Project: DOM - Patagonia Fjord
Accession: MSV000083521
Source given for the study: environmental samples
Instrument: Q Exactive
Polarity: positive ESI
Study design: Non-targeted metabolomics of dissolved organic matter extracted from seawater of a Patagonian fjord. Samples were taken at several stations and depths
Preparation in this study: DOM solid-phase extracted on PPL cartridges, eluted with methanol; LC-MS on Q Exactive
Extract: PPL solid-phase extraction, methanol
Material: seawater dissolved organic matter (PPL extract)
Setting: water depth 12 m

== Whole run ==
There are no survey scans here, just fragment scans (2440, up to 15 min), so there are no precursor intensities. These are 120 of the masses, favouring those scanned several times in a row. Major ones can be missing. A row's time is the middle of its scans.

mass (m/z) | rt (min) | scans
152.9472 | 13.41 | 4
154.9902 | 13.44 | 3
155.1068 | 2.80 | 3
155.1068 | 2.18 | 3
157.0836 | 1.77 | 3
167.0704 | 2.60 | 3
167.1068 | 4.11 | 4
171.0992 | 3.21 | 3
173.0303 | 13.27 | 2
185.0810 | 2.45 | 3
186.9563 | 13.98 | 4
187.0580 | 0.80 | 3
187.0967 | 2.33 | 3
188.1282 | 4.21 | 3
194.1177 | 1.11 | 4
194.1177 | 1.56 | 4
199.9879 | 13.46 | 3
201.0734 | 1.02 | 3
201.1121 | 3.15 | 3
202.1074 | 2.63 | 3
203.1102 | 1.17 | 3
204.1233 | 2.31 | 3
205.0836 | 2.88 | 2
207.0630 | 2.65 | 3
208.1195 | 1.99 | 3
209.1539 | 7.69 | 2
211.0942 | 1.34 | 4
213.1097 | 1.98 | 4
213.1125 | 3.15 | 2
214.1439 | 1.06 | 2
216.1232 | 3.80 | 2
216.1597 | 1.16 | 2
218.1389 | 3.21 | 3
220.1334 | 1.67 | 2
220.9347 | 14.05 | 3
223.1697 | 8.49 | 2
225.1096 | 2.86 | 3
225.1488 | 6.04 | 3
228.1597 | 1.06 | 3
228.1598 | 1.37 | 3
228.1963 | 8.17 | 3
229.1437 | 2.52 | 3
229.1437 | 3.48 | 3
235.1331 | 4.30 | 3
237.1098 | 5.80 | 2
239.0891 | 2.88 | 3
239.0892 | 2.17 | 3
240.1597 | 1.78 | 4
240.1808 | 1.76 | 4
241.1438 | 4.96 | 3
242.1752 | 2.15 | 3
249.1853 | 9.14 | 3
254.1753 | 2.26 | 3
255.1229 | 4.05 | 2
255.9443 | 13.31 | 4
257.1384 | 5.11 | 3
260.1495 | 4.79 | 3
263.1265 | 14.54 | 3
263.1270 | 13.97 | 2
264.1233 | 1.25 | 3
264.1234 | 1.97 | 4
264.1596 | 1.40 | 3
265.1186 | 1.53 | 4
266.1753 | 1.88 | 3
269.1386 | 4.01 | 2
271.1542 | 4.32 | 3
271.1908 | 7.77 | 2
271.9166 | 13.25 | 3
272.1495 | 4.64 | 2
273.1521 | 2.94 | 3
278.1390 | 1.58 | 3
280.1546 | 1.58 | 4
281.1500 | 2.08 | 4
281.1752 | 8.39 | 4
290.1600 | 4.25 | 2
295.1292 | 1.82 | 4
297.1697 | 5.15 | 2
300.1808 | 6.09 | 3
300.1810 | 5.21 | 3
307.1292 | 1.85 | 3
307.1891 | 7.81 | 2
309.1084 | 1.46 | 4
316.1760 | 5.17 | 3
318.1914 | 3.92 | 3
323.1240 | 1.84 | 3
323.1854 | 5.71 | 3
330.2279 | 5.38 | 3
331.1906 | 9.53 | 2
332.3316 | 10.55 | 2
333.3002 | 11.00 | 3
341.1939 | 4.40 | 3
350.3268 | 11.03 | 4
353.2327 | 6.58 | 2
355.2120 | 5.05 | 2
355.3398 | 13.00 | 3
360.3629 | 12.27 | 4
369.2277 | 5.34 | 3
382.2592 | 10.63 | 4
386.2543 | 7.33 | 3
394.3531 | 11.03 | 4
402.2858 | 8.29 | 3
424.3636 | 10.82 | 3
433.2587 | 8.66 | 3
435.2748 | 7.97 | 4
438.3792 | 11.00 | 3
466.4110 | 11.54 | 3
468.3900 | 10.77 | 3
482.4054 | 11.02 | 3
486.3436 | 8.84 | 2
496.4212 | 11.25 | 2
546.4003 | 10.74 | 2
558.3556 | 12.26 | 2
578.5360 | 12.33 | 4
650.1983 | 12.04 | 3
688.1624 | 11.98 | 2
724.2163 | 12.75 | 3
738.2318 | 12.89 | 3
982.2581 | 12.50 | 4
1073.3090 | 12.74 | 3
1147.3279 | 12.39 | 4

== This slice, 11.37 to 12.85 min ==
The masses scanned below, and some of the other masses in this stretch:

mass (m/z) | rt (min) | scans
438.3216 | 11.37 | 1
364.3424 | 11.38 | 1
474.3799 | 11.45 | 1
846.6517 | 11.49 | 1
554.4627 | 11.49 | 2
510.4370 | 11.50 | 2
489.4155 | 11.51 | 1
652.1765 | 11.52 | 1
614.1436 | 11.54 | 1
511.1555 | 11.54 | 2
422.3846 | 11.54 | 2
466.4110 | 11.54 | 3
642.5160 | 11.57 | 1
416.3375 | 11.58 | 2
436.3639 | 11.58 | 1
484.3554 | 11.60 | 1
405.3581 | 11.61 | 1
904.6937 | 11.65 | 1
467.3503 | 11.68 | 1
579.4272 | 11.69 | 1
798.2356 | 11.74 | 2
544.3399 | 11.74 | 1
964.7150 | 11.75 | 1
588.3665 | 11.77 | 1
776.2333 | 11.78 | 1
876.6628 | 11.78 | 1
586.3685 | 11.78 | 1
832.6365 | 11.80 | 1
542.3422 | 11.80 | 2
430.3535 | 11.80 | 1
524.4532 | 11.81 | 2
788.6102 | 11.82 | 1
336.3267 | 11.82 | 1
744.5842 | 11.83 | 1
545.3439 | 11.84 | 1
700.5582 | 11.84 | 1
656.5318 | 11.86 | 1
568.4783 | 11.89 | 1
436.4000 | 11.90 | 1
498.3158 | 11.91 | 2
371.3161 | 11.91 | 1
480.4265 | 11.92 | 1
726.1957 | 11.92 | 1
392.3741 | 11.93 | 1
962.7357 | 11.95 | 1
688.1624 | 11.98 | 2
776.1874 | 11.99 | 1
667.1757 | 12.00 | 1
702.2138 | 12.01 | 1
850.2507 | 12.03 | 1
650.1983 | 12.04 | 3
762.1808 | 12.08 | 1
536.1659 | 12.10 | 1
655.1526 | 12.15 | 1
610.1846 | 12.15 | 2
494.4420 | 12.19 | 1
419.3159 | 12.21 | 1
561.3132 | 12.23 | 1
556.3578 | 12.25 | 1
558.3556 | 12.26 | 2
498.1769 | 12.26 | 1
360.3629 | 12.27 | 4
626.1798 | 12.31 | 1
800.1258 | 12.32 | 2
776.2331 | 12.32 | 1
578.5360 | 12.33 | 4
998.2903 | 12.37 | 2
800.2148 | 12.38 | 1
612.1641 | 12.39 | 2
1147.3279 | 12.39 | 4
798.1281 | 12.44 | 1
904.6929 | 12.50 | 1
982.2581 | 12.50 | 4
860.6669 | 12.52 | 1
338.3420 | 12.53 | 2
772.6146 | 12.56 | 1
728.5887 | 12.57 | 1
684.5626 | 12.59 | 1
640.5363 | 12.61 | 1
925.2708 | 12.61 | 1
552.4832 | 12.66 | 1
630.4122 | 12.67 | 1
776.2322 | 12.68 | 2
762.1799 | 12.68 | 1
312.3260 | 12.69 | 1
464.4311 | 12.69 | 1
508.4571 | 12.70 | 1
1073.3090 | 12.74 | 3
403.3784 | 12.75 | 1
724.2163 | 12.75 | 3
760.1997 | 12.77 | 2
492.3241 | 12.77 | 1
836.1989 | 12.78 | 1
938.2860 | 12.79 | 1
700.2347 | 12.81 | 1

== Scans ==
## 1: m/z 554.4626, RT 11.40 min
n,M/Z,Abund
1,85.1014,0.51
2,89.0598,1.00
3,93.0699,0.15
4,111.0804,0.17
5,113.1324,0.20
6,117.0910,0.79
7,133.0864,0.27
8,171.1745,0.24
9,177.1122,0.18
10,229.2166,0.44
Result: Tentatively CCCCCCCCCCCCCCCOCCOCCOCCOCCOCCOCCOCCO or a related isomer (C29H60O8, [M+NH4]+). This scan alone may not settle the call.
Peaks:
  m/z 229.2166 C14H29O2+
  m/z 171.1745 C11H23O+
  m/z 117.0910 C6H13O2+
  m/z 113.1324 C8H17+
  m/z 111.0804 C7H11O+
  m/z 93.0699 C7H9+
  m/z 85.1014 C6H13+

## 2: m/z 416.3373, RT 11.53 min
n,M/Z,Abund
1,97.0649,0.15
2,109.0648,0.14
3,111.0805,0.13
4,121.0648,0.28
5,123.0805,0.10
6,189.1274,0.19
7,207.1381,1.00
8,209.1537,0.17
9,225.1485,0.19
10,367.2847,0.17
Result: Best ion formula, uncertain: C23H46NO5+.
Peaks:
  m/z 367.2847 C22H39O4+
  m/z 225.1485 C13H21O3+
  m/z 209.1537 C13H21O2+
  m/z 207.1381 C13H19O2+
  m/z 189.1274 C13H17O+
  m/z 121.0648 C8H9O+
  m/z 111.0805 C7H11O+
  m/z 109.0648 C7H9O+
  m/z 97.0649 C6H9O+

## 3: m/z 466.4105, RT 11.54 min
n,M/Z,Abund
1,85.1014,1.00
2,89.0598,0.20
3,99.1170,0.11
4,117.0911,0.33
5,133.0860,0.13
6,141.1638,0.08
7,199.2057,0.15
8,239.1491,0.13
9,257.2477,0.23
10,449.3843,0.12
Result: Likely formula C25H52O6 ([M+NH4]+, ion C25H56NO6+). Class: Organooxygen compounds.
Peaks:
  m/z 449.3843 C25H53O6+ loss of NH3
  m/z 239.1491 C10H23O6+
  m/z 199.2057 C13H27O+
  m/z 141.1638 C10H21+
  m/z 117.0911 C6H13O2+
  m/z 99.1170 C7H15+
  m/z 85.1014 C6H13+
Candidates for C25H52O6 [M+NH4]+, with the chance of each:
  CCCCCCCCCCOCC(C)OCC(C)OCC(C)OCC(C)OCC(C)O (in silico) (0.19)
  CCCCCCCCCCOC(C)COC(C)COC(C)COC(C)COC(C)CO (0.04)
  none of these (0.77)

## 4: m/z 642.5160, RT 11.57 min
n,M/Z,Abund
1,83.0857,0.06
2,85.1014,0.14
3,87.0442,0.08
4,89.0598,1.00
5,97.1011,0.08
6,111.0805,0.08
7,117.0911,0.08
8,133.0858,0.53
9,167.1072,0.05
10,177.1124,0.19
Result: Likely formula C33H68O10 ([M+NH4]+, ion C33H72NO10+).
Peaks:
  m/z 177.1124 C8H17O4+
  m/z 167.1072 C10H15O2+
  m/z 117.0911 C6H13O2+
  m/z 111.0805 C7H11O+
  m/z 97.1011 C7H13+
  m/z 89.0598 C4H9O2+
  m/z 87.0442 C4H7O2+
  m/z 85.1014 C6H13+
  m/z 83.0857 C6H11+
Candidates for C33H68O10 [M+NH4]+, with the chance of each:
  CCCCCCCCCCCCCCCOCCOCCOCCOCCOCCOCCOCCOCCOCCO (0.51)
  none of these (0.49)

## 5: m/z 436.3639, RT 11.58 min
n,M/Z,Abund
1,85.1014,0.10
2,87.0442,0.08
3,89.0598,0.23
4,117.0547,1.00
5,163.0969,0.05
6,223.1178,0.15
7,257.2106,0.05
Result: Likely formula C23H46O6 ([M+NH4]+, ion C23H50NO6+).
Peaks:
  m/z 223.1178 C9H19O6+
  m/z 163.0969 C7H15O4+
  m/z 117.0547 C5H9O3+
  m/z 87.0442 C4H7O2+
  m/z 85.1014 C6H13+
Candidates for C23H46O6 [M+NH4]+, with the chance of each:
  CCCCCCCCCCCCCCOCCOCCOCCOCC(=O)OC (in silico) (0.20)
  none of these (0.80)

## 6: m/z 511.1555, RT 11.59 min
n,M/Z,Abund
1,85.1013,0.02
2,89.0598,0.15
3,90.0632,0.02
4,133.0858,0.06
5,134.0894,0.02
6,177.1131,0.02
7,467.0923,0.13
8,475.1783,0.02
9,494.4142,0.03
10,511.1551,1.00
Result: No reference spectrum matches. No formula scored well. Neutral losses: HCl to 475.1783. By mass alone: 89.0598 C4H9O2+, 85.1013 C6H13+.

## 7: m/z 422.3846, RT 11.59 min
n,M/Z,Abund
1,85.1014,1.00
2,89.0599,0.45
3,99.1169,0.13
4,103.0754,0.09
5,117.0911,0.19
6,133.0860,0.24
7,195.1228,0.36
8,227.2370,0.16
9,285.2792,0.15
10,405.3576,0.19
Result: Tentatively 2-[2-[2-(2-pentadecoxyethoxy)ethoxy]ethoxy]ethanol, CCCCCCCCCCCCCCCOCCOCCOCCOCCO or a related isomer (C23H48O5, [M+NH4]+). Class: Organooxygen compounds.
Peaks:
  m/z 405.3576 C23H49O5+ loss of NH3
  m/z 227.2370 C15H31O+
  m/z 195.1228 C8H19O5+
  m/z 117.0911 C6H13O2+
  m/z 103.0754 C5H11O2+
  m/z 99.1169 C7H15+
  m/z 85.1014 C6H13+
Candidates for C23H48O5 [M+NH4]+, with the chance of each:
  2-[2-[2-(2-pentadecoxyethoxy)ethoxy]ethoxy]ethanol, CCCCCCCCCCCCCCCOCCOCCOCCOCCO (0.38)
  1-[2-[2-[2-(2-ethoxyethoxy)ethoxy]ethoxy]ethoxy]tridecane, CCCCCCCCCCCCCOCCOCCOCCOCCOCC (0.04)
  CC(C)CCCC(C)CCCC(C)CCOCCOCCOCCOCCO (0.03)
  none of these (0.55)

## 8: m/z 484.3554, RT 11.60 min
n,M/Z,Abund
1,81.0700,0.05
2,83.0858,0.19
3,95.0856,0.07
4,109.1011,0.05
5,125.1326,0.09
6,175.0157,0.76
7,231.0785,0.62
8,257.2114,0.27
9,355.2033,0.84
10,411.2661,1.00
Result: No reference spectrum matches. Candidate ion formulas, none certain: C27H51NO4P+ 0.47. By mass alone: 125.1326 C9H17+, 95.0856 C7H11+, 83.0858 C6H11+.

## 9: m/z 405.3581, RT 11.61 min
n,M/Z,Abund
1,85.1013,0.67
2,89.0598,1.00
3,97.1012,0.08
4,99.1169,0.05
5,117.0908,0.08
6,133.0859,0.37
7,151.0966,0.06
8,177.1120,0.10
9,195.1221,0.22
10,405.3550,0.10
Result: Comes out with scan 7, and the two masses fit one molecule, C23H48O5, as [M+NH4]+ there and [M+H]+ here. The ion is then C23H49O5+.
Peaks:
  m/z 405.3550 C23H49O5+ (precursor)
  m/z 195.1221 C8H19O5+
  m/z 151.0966 C6H15O4+
  m/z 117.0908 C6H13O2+
  m/z 99.1169 C7H15+
  m/z 97.1012 C7H13+
  m/z 85.1013 C6H13+

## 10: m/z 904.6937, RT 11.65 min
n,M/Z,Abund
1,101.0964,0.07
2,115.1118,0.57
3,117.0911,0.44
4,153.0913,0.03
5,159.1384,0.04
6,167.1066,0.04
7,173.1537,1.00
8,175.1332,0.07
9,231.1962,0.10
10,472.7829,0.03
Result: Best ion formula, uncertain: C46H98NO15+.
Peaks:
  m/z 231.1962 C13H27O3+
  m/z 175.1332 C9H19O3+
  m/z 173.1537 C10H21O2+
  m/z 167.1066 C10H15O2+
  m/z 159.1384 C9H19O2+
  m/z 117.0911 C6H13O2+
  m/z 115.1118 C7H15O+
  m/z 101.0964 C6H13O+
Candidates for C46H94O15 [M+NH4]+, with the chance of each:
  CCCCOCC(C)OCC(C)OCC(C)OCC(C)OCC(C)OCC(C)OCC(C)OCC(C)OCC(C)OCC(C)OCC(C)OCC(C)OCC(C)OCC(C)O (0.43)
  CCCCOC(C)COC(C)COC(C)COC(C)COC(C)COC(C)COC(C)COC(C)COC(C)COC(C)COC(C)COC(C)COC(C)COC(C)CO (0.09)
  none of these (0.48)

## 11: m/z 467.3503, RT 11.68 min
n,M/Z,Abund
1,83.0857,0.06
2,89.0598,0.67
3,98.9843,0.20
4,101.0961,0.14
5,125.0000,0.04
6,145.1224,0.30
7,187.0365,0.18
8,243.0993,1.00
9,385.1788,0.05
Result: Likely formula C24H51O6P ([M+H]+, ion C24H52O6P+).
Peaks:
  m/z 243.0993 C8H20O6P+
  m/z 187.0365 C4H12O6P+
  m/z 145.1224 C8H17O2+
  m/z 101.0961 C6H13O+
  m/z 98.9843 H4O4P+
  m/z 83.0857 C6H11+
Candidates for C24H51O6P [M+H]+, with the chance of each:
  CCCCCCCCOP(=O)(OCCCCCCCC)OCCOCCOCCCC (in silico) (0.12)
  CCCCOCCOCCOP(=O)(OCC(CC)CCCC)OCC(CC)CCCC (in silico) (0.08)
  none of these (0.80)

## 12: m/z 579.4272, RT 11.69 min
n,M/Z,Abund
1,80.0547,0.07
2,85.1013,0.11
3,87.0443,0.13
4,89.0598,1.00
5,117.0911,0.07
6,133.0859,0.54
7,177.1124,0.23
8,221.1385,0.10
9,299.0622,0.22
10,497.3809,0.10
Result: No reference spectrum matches. No formula scored well. By mass alone: 117.0911 C6H13O2+, 89.0598 C4H9O2+, 87.0443 C4H7O2+, 85.1013 C6H13+.

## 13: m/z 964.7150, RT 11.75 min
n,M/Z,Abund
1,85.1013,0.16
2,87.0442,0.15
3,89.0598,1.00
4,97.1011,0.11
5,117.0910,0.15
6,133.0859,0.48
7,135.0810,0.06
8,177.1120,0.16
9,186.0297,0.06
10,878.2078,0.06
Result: Tentatively CCCCCCCCCCCCCCCCOCCOCCOCCOCCOCCOCCOCCOCCOCCOCCOCCOCCOCCOCCOCCOCCO or a related isomer (C48H98O17, [M+NH4]+). Class: Organooxygen compounds.
Peaks:
  m/z 177.1120 C8H17O4+
  m/z 117.0910 C6H13O2+
  m/z 97.1011 C7H13+
  m/z 89.0598 C4H9O2+
  m/z 87.0442 C4H7O2+
  m/z 85.1013 C6H13+

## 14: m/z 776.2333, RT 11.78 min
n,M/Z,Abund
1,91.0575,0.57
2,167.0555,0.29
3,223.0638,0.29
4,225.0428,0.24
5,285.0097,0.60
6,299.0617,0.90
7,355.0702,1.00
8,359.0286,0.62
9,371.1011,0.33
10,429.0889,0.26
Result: Likely siloxane background ion.

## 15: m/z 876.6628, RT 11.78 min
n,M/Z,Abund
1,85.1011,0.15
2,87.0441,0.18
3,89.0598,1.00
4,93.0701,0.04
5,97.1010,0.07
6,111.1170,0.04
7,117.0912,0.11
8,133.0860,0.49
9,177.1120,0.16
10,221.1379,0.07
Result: Tentatively CCCCCCCCCCCCCCCCOCCOCCOCCOCCOCCOCCOCCOCCOCCOCCOCCOCCOCCOCCO or a related isomer (C44H90O15, [M+NH4]+). Class: Organooxygen compounds.
Peaks:
  m/z 221.1379 C10H21O5+
  m/z 177.1120 C8H17O4+
  m/z 117.0912 C6H13O2+
  m/z 97.1010 C7H13+
  m/z 89.0598 C4H9O2+
  m/z 87.0441 C4H7O2+
  m/z 85.1011 C6H13+
Candidates for C44H90O15 [M+NH4]+, with the chance of each:
  CCCCCCCCCCCCCCCCOCCOCCOCCOCCOCCOCCOCCOCCOCCOCCOCCOCCOCCOCCO (0.43)
  none of these (0.57)

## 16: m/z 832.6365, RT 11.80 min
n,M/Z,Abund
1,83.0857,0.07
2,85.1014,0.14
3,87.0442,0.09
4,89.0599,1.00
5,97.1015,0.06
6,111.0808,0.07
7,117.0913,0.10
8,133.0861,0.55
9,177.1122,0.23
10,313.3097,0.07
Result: Tentatively CCCCCCCCCCCCCCCCOCCOCCOCCOCCOCCOCCOCCOCCOCCOCCOCCOCCOCCO or a related isomer (C42H86O14, [M+NH4]+). Class: Organooxygen compounds.
Peaks:
  m/z 313.3097 C20H41O2+
  m/z 177.1122 C8H17O4+
  m/z 117.0913 C6H13O2+
  m/z 111.0808 C7H11O+
  m/z 97.1015 C7H13+
  m/z 89.0599 C4H9O2+
  m/z 87.0442 C4H7O2+
  m/z 85.1014 C6H13+
  m/z 83.0857 C6H11+

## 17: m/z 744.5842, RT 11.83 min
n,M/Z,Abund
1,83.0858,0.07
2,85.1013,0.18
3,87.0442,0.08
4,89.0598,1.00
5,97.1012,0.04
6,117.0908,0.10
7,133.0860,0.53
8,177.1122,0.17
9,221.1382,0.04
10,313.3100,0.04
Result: Tentatively CCCCCCCCCCCCCCCCOCCOCCOCCOCCOCCOCCOCCOCCOCCOCCOCCO or a related isomer (C38H78O12, [M+NH4]+).
Peaks:
  m/z 221.1382 C10H21O5+
  m/z 177.1122 C8H17O4+
  m/z 117.0908 C6H13O2+
  m/z 97.1012 C7H13+
  m/z 89.0598 C4H9O2+
  m/z 87.0442 C4H7O2+
  m/z 85.1013 C6H13+
  m/z 83.0858 C6H11+

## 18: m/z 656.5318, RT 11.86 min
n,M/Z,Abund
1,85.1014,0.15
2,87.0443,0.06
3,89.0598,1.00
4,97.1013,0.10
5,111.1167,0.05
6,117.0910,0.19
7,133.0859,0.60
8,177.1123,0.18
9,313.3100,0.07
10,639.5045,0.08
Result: Tentatively CCCCCCCCCCCCCCCCOCCOCCOCCOCCOCCOCCOCCOCCOCCO or a related isomer (C34H70O10, [M+NH4]+).
Peaks:
  m/z 639.5045 C34H71O10+ loss of NH3
  m/z 313.3100 C20H41O2+
  m/z 117.0910 C6H13O2+
  m/z 111.1167 C8H15+
  m/z 97.1013 C7H13+
  m/z 87.0443 C4H7O2+
  m/z 85.1014 C6H13+

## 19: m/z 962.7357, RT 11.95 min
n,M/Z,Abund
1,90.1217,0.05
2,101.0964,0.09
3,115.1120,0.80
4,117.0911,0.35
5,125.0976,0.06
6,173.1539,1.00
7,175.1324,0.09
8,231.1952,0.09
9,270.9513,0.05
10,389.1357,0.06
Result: Best ion formula, uncertain: C49H104NO16+.
Peaks:
  m/z 231.1952 C13H27O3+
  m/z 175.1324 C9H19O3+
  m/z 173.1539 C10H21O2+
  m/z 117.0911 C6H13O2+
  m/z 115.1120 C7H15O+
  m/z 101.0964 C6H13O+
Candidates for C49H100O16 [M+NH4]+, with the chance of each:
  CCCCOCC(C)OCC(C)OCC(C)OCC(C)OCC(C)OCC(C)OCC(C)OCC(C)OCC(C)OCC(C)OCC(C)OCC(C)OCC(C)OCC(C)OCC(C)O (in silico) (0.13)
  none of these (0.87)

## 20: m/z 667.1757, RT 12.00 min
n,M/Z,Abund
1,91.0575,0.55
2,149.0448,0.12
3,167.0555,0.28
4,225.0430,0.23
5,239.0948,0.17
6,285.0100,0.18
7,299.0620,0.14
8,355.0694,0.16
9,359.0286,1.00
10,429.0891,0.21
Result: Likely siloxane background ion.

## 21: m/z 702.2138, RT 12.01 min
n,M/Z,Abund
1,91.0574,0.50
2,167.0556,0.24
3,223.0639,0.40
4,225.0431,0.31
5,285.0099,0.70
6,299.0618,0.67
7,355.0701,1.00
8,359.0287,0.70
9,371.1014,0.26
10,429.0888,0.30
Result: Likely siloxane background ion.

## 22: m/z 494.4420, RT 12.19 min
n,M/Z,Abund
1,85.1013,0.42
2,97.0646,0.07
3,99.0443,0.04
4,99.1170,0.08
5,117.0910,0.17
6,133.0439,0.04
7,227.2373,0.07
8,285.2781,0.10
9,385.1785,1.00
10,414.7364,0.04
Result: Composition C27H60NO6+; not identified further. This scan alone may not settle the call. Some main peaks are unassigned, so the spectrum may be mixed.

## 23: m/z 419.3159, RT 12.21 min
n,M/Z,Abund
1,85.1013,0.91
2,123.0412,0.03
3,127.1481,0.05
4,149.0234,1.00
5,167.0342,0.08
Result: Tentatively Diisononyl phthalate, CC(C)CCCCCCOC(=O)c1ccccc1C(=O)OCCCCCCC(C)C or a related isomer (C26H42O4, [M+H]+).
Peaks:
  m/z 167.0342 C8H7O4+
  m/z 149.0234 C8H5O3+
  m/z 127.1481 C9H19+
  m/z 85.1013 C6H13+

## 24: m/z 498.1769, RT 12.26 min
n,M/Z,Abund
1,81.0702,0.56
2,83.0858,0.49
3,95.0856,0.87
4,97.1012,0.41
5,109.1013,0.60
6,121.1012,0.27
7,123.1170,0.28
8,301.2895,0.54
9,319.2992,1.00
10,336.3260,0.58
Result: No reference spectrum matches. No formula scored well. By mass alone: 123.1170 C9H15+, 109.1013 C8H13+, 97.1012 C7H13+, 95.0856 C7H11+, 83.0858 C6H11+, 81.0702 C6H9+.

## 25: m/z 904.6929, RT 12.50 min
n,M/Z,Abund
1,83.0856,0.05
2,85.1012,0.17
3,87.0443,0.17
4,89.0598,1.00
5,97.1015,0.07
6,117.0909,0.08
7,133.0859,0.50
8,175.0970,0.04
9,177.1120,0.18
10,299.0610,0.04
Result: Likely formula C46H94O15 ([M+NH4]+, ion C46H98NO15+). Class: Organooxygen compounds.
Peaks:
  m/z 177.1120 C8H17O4+
  m/z 117.0909 C6H13O2+
  m/z 97.1015 C7H13+
  m/z 89.0598 C4H9O2+
  m/z 87.0443 C4H7O2+
  m/z 85.1012 C6H13+
  m/z 83.0856 C6H11+
Candidates for C46H94O15 [M+NH4]+, with the chance of each:
  CCCCCCCCCCCCCCCCCCOCCOCCOCCOCCOCCOCCOCCOCCOCCOCCOCCOCCOCCOCCO (0.48)
  none of these (0.52)

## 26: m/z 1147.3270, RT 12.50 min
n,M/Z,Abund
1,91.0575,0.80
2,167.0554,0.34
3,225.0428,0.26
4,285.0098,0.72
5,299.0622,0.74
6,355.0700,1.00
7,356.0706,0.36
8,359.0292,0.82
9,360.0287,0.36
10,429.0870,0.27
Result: Likely siloxane background ion.

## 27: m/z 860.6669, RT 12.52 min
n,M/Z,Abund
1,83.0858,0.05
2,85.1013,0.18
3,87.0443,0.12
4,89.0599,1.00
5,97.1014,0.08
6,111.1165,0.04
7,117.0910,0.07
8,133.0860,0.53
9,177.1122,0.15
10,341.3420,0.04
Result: Tentatively CCCCCCCCCCCCCCCCCCOCCOCCOCCOCCOCCOCCOCCOCCOCCOCCOCCOCCOCCO or a related isomer (C44H90O14, [M+NH4]+).
Peaks:
  m/z 341.3420 C22H45O2+
  m/z 177.1122 C8H17O4+
  m/z 117.0910 C6H13O2+
  m/z 111.1165 C8H15+
  m/z 97.1014 C7H13+
  m/z 89.0599 C4H9O2+
  m/z 87.0443 C4H7O2+
  m/z 85.1013 C6H13+
  m/z 83.0858 C6H11+

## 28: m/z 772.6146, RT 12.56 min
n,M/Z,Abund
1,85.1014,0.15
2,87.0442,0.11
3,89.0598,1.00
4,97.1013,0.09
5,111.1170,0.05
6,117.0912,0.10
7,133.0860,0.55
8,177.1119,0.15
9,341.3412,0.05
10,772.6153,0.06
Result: Likely CCCCCCCCCCCCCCCCCCOCCOCCOCCOCCOCCOCCOCCOCCOCCOCCOCCO or a close isomer (C40H82O12, [M+NH4]+).
Peaks:
  m/z 772.6153 C40H86NO12+ (precursor)
  m/z 341.3412 C22H45O2+
  m/z 177.1119 C8H17O4+
  m/z 117.0912 C6H13O2+
  m/z 111.1170 C8H15+
  m/z 97.1013 C7H13+
  m/z 89.0598 C4H9O2+
  m/z 87.0442 C4H7O2+
  m/z 85.1014 C6H13+

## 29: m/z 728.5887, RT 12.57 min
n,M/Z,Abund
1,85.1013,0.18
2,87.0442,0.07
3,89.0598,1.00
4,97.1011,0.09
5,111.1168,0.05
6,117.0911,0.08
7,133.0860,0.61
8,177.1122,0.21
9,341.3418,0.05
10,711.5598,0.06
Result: Tentatively CCCCCCCCCCCCCCCCCCOCCOCCOCCOCCOCCOCCOCCOCCOCCOCCO or a related isomer (C38H78O11, [M+NH4]+). Class: Organooxygen compounds.
Peaks:
  m/z 711.5598 C38H79O11+ loss of NH3
  m/z 341.3418 C22H45O2+
  m/z 117.0911 C6H13O2+
  m/z 111.1168 C8H15+
  m/z 97.1011 C7H13+
  m/z 87.0442 C4H7O2+
  m/z 85.1013 C6H13+

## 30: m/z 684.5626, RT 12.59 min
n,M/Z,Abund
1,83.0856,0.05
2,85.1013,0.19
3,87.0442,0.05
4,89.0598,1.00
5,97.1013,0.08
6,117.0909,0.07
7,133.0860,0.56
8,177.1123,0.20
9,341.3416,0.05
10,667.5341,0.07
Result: Tentatively CCCCCCCCCCCCCCCCCCOCCOCCOCCOCCOCCOCCOCCOCCOCCO or a related isomer (C36H74O10, [M+NH4]+). Class: Organooxygen compounds.
Peaks:
  m/z 667.5341 C36H75O10+ loss of NH3
  m/z 341.3416 C22H45O2+
  m/z 117.0909 C6H13O2+
  m/z 97.1013 C7H13+
  m/z 87.0442 C4H7O2+
  m/z 85.1013 C6H13+
  m/z 83.0856 C6H11+

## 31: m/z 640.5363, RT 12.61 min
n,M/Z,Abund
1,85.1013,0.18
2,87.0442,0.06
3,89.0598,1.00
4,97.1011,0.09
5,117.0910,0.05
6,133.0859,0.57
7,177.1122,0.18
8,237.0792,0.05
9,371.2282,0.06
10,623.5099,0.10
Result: Tentatively CCCCCCCCCCCCCCCCCCOCCOCCOCCOCCOCCOCCOCCOCCO or a related isomer (C34H70O9, [M+NH4]+).
Peaks:
  m/z 623.5099 C34H71O9+ loss of NH3
  m/z 371.2282 C16H35O9+
  m/z 117.0910 C6H13O2+
  m/z 97.1011 C7H13+
  m/z 87.0442 C4H7O2+
  m/z 85.1013 C6H13+

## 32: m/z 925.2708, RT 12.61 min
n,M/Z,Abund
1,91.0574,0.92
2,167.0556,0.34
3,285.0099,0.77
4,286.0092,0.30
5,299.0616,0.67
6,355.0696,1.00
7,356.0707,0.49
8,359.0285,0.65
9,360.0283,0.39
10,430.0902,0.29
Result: Likely siloxane background ion.

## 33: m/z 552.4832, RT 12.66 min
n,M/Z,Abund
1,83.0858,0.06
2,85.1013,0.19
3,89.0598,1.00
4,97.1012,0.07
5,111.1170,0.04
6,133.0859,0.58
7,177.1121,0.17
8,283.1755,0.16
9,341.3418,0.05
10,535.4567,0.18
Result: Tentatively CCCCCCCCCCCCCCCCCCOCCOCCOCCOCCOCCOCCO or a related isomer (C30H62O7, [M+NH4]+). Class: Organooxygen compounds.
Peaks:
  m/z 535.4567 C30H63O7+ loss of NH3
  m/z 283.1755 C12H27O7+
  m/z 97.1012 C7H13+
  m/z 85.1013 C6H13+
  m/z 83.0858 C6H11+

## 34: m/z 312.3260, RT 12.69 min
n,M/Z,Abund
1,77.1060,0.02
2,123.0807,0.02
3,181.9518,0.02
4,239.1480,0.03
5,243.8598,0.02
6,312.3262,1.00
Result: Best ion formula, uncertain: C20H42NO+. This scan alone may not settle the call.

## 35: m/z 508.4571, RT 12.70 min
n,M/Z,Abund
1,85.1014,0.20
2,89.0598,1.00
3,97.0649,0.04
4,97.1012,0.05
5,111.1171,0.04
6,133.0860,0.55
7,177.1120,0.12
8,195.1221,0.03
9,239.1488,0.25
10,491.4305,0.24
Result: Tentatively 2-[2-[2-[2-(2-octadecoxyethoxy)ethoxy]ethoxy]ethoxy]ethanol, CCCCCCCCCCCCCCCCCCOCCOCCOCCOCCOCCO or a related isomer (C28H58O6, [M+NH4]+). Class: Organooxygen compounds.
Peaks:
  m/z 491.4305 C28H59O6+ loss of NH3
  m/z 239.1488 C10H23O6+
  m/z 97.1012 C7H13+
  m/z 97.0649 C6H9O+
  m/z 85.1014 C6H13+

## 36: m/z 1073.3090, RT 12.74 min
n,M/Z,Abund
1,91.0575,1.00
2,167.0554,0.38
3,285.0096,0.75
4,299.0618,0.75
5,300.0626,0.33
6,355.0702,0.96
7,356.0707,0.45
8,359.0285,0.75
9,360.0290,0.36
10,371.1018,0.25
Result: Likely siloxane background ion.

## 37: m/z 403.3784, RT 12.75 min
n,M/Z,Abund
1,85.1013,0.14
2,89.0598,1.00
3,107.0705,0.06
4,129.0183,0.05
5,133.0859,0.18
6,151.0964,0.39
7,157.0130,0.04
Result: Tentatively 2-[2-(2-octadecoxyethoxy)ethoxy]ethanol, CCCCCCCCCCCCCCCCCCOCCOCCOCCO or a related isomer (C24H50O4, [M+H]+). Class: Organooxygen compounds.
Peaks:
  m/z 151.0964 C6H15O4+
  m/z 107.0705 C4H11O3+
  m/z 85.1013 C6H13+

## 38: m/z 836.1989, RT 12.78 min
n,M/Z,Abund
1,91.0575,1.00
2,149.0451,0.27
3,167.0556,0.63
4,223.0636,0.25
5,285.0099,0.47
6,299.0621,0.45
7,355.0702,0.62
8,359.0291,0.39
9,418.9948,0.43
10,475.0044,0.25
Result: Likely siloxane background ion.

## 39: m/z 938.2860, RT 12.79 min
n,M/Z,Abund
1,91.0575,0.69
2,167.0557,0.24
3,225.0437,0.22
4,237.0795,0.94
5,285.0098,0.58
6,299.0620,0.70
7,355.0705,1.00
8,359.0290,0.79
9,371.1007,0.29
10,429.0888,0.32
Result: Likely siloxane background ion.

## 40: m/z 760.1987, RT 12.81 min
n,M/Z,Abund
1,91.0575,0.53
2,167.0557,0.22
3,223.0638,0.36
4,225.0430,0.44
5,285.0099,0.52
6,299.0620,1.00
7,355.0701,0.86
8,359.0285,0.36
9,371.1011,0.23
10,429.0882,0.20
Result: Likely siloxane background ion.

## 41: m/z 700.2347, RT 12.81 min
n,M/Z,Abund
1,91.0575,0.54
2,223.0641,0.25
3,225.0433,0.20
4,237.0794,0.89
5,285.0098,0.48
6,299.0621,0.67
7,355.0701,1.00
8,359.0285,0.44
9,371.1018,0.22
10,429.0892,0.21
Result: Likely siloxane background ion.

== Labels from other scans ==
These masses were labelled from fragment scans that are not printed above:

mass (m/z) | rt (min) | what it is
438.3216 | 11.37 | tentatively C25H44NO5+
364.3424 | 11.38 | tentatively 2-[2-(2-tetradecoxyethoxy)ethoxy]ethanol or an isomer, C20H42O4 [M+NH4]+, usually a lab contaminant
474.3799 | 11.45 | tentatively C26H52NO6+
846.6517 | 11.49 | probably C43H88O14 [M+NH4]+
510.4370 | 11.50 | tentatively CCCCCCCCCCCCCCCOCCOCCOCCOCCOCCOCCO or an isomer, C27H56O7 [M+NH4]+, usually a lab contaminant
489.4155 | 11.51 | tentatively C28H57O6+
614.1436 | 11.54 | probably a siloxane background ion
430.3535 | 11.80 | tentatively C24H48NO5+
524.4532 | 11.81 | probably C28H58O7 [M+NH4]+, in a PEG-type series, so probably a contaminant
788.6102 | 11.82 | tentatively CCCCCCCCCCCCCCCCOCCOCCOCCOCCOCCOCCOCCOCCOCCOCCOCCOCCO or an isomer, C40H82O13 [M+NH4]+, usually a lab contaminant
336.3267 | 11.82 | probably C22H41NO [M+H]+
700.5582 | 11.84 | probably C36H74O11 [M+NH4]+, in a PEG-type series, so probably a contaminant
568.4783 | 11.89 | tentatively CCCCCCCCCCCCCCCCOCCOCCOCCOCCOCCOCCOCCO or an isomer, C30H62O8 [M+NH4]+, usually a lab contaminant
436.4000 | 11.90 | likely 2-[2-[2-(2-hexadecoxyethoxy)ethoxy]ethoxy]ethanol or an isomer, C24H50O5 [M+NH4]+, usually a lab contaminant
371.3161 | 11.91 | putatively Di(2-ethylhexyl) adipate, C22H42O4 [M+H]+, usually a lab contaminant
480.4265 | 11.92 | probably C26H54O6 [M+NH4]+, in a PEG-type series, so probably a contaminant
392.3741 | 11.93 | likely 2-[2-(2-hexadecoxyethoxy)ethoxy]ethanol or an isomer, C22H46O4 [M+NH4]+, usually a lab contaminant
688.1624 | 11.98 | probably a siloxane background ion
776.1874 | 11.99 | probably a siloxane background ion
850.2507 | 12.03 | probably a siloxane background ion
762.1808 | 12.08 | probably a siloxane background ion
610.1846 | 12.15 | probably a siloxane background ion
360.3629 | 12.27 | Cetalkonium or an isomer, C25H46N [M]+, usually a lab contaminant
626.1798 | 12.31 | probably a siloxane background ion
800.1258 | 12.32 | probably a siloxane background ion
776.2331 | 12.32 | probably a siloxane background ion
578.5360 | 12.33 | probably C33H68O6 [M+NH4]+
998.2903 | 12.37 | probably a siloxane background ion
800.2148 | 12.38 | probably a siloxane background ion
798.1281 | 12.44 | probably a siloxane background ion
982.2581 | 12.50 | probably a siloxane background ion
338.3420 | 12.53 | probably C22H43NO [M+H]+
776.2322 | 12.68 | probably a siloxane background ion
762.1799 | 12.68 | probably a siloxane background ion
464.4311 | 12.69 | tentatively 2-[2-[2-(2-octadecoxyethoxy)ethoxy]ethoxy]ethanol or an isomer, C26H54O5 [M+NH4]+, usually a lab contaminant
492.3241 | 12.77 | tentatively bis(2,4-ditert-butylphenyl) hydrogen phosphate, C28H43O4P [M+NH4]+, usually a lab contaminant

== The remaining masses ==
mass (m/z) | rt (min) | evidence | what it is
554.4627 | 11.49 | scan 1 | tentatively CCCCCCCCCCCCCCCOCCOCCOCCOCCOCCOCCOCCO or an isomer, C29H60O8 [M+NH4]+, usually a lab contaminant
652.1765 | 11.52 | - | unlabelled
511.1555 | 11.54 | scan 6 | unlabelled
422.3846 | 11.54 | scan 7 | tentatively 2-[2-[2-(2-pentadecoxyethoxy)ethoxy]ethoxy]ethanol or an isomer, C23H48O5 [M+NH4]+, usually a lab contaminant
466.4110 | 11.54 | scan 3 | probably C25H52O6 [M+NH4]+, in a PEG-type series, so probably a contaminant
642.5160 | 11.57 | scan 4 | probably C33H68O10 [M+NH4]+, in a PEG-type series, so probably a contaminant
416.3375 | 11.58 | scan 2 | tentatively C23H46NO5+
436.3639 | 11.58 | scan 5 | probably C23H46O6 [M+NH4]+
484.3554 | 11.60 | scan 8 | unlabelled
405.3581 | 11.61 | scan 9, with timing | probably [M+H]+ of the molecule that gives 422.3846 (C23H48O5), usually a lab contaminant
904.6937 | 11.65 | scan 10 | tentatively C46H98NO15+
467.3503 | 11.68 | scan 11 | probably C24H51O6P [M+H]+
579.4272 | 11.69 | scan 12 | unlabelled
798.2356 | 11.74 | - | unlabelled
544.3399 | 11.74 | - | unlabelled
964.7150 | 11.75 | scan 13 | tentatively CCCCCCCCCCCCCCCCOCCOCCOCCOCCOCCOCCOCCOCCOCCOCCOCCOCCOCCOCCOCCOCCO or an isomer, C48H98O17 [M+NH4]+, usually a lab contaminant
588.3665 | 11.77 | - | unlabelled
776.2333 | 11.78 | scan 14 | probably a siloxane background ion
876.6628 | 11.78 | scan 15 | tentatively CCCCCCCCCCCCCCCCOCCOCCOCCOCCOCCOCCOCCOCCOCCOCCOCCOCCOCCOCCO or an isomer, C44H90O15 [M+NH4]+, usually a lab contaminant
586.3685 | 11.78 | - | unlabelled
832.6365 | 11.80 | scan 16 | tentatively CCCCCCCCCCCCCCCCOCCOCCOCCOCCOCCOCCOCCOCCOCCOCCOCCOCCOCCO or an isomer, C42H86O14 [M+NH4]+, usually a lab contaminant
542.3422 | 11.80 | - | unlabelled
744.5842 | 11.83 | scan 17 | tentatively CCCCCCCCCCCCCCCCOCCOCCOCCOCCOCCOCCOCCOCCOCCOCCOCCO or an isomer, C38H78O12 [M+NH4]+, usually a lab contaminant
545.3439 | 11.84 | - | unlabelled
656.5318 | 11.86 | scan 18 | tentatively CCCCCCCCCCCCCCCCOCCOCCOCCOCCOCCOCCOCCOCCOCCO or an isomer, C34H70O10 [M+NH4]+, usually a lab contaminant
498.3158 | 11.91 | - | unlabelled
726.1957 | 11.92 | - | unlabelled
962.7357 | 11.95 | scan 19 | tentatively C49H104NO16+
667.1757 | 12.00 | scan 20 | probably a siloxane background ion
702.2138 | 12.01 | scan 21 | probably a siloxane background ion
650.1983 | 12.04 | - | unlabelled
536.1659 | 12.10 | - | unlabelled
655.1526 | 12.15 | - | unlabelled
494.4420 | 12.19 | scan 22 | probably C27H60NO6+ (the spectrum may be mixed)
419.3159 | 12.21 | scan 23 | tentatively Diisononyl phthalate or an isomer, C26H42O4 [M+H]+, usually a lab contaminant
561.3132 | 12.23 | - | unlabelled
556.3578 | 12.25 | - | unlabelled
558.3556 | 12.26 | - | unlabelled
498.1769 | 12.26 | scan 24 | unlabelled
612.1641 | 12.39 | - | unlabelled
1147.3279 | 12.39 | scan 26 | probably a siloxane background ion
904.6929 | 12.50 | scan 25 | probably C46H94O15 [M+NH4]+, in a PEG-type series, so probably a contaminant
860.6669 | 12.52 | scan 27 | tentatively CCCCCCCCCCCCCCCCCCOCCOCCOCCOCCOCCOCCOCCOCCOCCOCCOCCOCCOCCO or an isomer, C44H90O14 [M+NH4]+, usually a lab contaminant
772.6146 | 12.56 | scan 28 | likely CCCCCCCCCCCCCCCCCCOCCOCCOCCOCCOCCOCCOCCOCCOCCOCCOCCO or an isomer, C40H82O12 [M+NH4]+, usually a lab contaminant
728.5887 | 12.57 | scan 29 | tentatively CCCCCCCCCCCCCCCCCCOCCOCCOCCOCCOCCOCCOCCOCCOCCOCCO or an isomer, C38H78O11 [M+NH4]+, usually a lab contaminant
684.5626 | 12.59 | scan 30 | tentatively CCCCCCCCCCCCCCCCCCOCCOCCOCCOCCOCCOCCOCCOCCOCCO or an isomer, C36H74O10 [M+NH4]+, usually a lab contaminant
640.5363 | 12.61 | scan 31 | tentatively CCCCCCCCCCCCCCCCCCOCCOCCOCCOCCOCCOCCOCCOCCO or an isomer, C34H70O9 [M+NH4]+, usually a lab contaminant
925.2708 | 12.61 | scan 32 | probably a siloxane background ion
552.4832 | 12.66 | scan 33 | tentatively CCCCCCCCCCCCCCCCCCOCCOCCOCCOCCOCCOCCO or an isomer, C30H62O7 [M+NH4]+, usually a lab contaminant
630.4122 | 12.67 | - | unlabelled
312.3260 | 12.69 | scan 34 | tentatively C20H42NO+
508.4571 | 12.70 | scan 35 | tentatively 2-[2-[2-[2-(2-octadecoxyethoxy)ethoxy]ethoxy]ethoxy]ethanol or an isomer, C28H58O6 [M+NH4]+, usually a lab contaminant
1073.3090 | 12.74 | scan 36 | probably a siloxane background ion
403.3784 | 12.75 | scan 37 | tentatively 2-[2-(2-octadecoxyethoxy)ethoxy]ethanol or an isomer, C24H50O4 [M+H]+, usually a lab contaminant
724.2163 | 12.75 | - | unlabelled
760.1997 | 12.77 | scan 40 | probably a siloxane background ion
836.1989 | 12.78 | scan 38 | probably a siloxane background ion
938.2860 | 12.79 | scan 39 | probably a siloxane background ion
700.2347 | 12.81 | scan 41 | probably a siloxane background ion

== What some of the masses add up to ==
- At 11.54 min, 2 masses probably come from one molecule, tentatively 2-[2-[2-(2-pentadecoxyethoxy)ethoxy]ethoxy]ethanol or an isomer (C23H48O5), usually a lab contaminant: 422.3846 [M+NH4]+ and 405.3581 [M+H]+.